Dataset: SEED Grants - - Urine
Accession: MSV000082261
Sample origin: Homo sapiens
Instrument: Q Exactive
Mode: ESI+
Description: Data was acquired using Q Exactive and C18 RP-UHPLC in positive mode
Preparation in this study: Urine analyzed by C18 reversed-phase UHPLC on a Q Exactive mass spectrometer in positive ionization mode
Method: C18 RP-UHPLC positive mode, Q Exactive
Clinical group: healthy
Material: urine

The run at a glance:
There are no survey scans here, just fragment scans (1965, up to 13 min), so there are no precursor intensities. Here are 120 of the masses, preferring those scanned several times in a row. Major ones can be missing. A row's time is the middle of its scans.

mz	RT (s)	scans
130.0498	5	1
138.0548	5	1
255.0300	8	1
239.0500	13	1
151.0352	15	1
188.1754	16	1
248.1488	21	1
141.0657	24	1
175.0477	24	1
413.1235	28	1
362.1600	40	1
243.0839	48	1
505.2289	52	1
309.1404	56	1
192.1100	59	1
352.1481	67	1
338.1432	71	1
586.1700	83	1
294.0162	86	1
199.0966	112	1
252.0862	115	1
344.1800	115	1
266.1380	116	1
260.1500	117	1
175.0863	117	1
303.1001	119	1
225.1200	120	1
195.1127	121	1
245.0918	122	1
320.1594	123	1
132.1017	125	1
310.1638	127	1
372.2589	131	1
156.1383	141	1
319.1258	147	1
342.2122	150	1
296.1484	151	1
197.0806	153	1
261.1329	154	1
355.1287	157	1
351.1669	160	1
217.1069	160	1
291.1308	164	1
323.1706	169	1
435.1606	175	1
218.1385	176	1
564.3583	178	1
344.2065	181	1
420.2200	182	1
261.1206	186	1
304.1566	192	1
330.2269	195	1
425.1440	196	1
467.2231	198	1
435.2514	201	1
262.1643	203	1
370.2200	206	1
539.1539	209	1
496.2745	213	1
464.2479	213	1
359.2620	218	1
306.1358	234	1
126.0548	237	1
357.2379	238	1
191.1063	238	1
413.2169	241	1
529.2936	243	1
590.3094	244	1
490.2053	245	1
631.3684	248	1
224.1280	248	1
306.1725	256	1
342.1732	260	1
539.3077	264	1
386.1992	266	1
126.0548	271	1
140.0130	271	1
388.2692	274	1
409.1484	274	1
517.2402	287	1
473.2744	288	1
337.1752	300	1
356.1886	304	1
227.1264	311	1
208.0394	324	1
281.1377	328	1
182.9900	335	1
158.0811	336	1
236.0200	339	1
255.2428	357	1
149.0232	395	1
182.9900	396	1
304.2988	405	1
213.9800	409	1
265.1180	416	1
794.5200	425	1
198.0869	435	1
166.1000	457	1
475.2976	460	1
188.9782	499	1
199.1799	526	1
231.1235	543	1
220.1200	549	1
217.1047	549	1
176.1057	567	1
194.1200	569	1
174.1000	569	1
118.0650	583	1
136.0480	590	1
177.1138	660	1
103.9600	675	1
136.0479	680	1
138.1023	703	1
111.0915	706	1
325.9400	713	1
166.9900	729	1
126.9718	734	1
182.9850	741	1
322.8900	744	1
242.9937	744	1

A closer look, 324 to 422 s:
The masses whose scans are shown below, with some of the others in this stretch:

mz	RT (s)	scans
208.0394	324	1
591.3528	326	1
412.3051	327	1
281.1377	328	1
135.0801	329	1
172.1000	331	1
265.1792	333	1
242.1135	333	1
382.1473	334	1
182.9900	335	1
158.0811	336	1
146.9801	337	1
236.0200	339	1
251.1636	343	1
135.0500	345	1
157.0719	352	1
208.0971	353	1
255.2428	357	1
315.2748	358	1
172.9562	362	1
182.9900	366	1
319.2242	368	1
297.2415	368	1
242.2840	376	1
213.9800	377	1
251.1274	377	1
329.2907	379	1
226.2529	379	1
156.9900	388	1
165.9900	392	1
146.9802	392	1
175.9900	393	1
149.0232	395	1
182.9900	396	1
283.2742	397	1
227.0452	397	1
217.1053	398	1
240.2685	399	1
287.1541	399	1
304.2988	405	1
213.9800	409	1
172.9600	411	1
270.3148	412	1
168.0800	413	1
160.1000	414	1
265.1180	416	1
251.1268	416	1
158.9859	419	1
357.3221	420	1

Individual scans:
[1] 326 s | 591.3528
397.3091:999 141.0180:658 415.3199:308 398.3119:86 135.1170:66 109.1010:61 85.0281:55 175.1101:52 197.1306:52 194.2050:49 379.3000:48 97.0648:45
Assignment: C33H51O9+; most likely C33H50O9 as [M+H]+. No structure assigned. Confidence 0.77.
Peak formulas, by exact mass: 85.0281: C4H5O2+; 97.0648: C6H9O+; 109.1010: C8H13+; 135.1170: C10H15+; 141.0180: C6H5O4+; 379.3000: C27H39O+; 397.3091: C27H41O2+; 415.3199: C27H43O3+

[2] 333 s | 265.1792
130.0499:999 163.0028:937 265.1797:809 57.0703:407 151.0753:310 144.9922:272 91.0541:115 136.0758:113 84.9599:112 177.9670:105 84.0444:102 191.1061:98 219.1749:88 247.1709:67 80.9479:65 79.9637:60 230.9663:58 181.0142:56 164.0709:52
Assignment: Ion formula C16H25O3+; adduct and structure open. This scan alone may not settle the call. Some main peaks are unassigned, so the spectrum may be mixed.

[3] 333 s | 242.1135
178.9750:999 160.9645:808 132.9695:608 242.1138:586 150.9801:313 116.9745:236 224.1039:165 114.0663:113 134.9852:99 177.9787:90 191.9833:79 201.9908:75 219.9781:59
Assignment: Likely inorganic or metal-containing ion. Confidence 0.80.

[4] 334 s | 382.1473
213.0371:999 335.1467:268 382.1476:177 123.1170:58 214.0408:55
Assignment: Tentative composition C16H25NNaO8+. Confidence 0.64.
Peak formulas, by exact mass: 123.1170: C9H15+; 213.0371: C7H10NaO6+; 382.1476: C16H25NNaO8+ (precursor)

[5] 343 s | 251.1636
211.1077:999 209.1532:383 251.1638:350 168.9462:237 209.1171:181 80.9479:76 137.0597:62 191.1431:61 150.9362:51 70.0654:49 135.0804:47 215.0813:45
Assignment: Tentative composition C15H23O3+. Some main peaks are unassigned, so the spectrum may be mixed.

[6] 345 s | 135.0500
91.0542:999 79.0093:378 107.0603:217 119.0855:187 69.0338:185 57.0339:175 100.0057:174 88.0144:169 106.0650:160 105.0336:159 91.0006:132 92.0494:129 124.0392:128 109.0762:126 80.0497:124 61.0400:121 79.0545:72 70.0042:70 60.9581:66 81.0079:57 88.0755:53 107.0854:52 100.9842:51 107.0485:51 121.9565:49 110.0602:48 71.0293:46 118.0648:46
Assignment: No annotation.

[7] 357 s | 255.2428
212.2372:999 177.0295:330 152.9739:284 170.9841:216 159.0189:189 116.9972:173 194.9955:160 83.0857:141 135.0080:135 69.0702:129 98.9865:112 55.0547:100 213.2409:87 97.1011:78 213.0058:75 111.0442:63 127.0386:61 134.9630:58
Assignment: Mass differences fit HNCO to 212.2372. Small ions: 97.1011 C7H13+, 83.0857 C6H11+, 69.0702 C5H9+, 55.0547 C4H7+.

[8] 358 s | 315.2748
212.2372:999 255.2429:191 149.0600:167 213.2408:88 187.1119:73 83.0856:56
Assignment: Small ions: 83.0856 C6H11+. Formula candidates: C16H35N4O2+ 0.42.

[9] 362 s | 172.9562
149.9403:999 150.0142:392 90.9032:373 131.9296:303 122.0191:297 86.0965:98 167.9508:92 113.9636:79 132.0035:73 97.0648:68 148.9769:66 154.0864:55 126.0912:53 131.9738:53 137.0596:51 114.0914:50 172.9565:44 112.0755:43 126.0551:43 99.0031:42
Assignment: Likely iron adduct ion: FeC4H6N2Cl+. Confidence 0.91.

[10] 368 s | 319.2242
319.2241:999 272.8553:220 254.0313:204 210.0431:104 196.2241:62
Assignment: Tentative composition C18H32NaO3+. This ion alone may not settle the call.

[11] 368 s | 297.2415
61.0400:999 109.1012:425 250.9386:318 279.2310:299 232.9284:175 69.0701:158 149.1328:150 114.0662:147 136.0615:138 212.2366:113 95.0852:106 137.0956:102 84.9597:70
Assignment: C18H33O3+; most likely C18H32O3 as [M+H]+. No structure assigned. Some main peaks are unassigned, so the spectrum may be mixed.

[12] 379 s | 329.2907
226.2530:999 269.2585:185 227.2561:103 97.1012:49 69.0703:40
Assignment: Formula candidates: C17H37N4O2+ 0.62. The first would be C17H36N4O2 as [M+H]+. If C17H37N4O2+: fragments: 269.2585 C16H33N2O+, 226.2530 C15H32N+, 97.1012 C7H13+, 69.0703 C5H9+.

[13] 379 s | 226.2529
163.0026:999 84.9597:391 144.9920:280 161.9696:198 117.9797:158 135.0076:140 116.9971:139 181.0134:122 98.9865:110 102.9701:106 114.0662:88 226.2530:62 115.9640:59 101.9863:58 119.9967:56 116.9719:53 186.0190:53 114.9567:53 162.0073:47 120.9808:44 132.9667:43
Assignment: Tentative composition C15H32N+. Some main peaks are unassigned, so the spectrum may be mixed.

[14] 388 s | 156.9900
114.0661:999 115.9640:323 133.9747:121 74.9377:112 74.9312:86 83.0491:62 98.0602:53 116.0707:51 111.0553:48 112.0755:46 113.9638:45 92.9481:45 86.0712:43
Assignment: No annotation.

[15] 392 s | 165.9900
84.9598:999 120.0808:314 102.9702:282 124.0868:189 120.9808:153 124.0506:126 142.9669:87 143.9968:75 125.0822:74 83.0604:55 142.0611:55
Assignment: No annotation.

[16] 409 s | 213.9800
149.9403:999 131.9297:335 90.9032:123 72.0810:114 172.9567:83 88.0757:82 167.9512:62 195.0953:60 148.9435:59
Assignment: Likely inorganic or metal-containing ion. Confidence 0.80.

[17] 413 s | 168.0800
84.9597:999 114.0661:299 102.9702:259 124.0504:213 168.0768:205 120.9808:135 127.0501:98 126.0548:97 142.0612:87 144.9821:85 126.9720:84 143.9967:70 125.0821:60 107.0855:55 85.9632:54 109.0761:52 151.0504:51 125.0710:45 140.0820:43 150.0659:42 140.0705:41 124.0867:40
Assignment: Small ions: 107.0855 C8H11+.

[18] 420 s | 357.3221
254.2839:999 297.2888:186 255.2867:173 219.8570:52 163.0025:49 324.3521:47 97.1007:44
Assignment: Formula candidates: C19H41N4O2+ 0.24.

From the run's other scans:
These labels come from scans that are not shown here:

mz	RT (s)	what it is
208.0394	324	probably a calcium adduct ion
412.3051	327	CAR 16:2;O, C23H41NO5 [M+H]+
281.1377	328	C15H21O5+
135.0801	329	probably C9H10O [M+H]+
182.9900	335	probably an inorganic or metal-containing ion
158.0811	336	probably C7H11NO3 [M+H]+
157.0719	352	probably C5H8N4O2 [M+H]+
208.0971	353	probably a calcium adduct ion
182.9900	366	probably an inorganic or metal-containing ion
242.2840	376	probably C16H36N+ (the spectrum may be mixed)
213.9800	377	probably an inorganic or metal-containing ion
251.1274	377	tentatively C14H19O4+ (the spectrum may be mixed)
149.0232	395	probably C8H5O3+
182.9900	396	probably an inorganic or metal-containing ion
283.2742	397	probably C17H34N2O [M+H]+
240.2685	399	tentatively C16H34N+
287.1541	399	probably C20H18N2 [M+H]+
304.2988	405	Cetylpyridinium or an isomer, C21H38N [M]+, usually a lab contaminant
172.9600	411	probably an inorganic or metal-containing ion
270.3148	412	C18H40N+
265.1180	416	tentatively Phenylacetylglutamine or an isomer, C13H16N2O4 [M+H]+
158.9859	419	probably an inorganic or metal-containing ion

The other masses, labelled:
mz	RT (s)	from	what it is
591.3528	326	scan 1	probably C33H50O9 [M+H]+
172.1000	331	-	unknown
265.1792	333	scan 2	probably C16H25O3+ (the spectrum may be mixed)
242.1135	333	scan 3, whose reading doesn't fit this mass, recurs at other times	unknown (perhaps background, or a peak's tail)
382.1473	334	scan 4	tentatively C16H25NNaO8+
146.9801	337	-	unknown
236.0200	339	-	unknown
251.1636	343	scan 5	tentatively C15H23O3+ (the spectrum may be mixed)
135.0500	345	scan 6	unknown
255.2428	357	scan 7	unknown
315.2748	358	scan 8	unknown
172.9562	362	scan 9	probably an iron adduct ion
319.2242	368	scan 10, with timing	probably [M+Na]+ of the molecule that gives 297.2415 (C18H32O3)
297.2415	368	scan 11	probably C18H32O3 [M+H]+ (the spectrum may be mixed)
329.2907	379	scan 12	unknown
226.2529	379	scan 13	tentatively C15H32N+ (the spectrum may be mixed)
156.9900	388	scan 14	unknown
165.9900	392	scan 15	unknown
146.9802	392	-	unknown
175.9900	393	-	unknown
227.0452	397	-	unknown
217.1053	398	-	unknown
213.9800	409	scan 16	probably an inorganic or metal-containing ion
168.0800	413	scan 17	unknown
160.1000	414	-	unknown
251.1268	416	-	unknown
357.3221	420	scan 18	unknown

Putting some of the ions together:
- At 368 s, 2 masses probably come from one molecule, C18H32O3: 297.2415 [M+H]+ and 319.2242 [M+Na]+.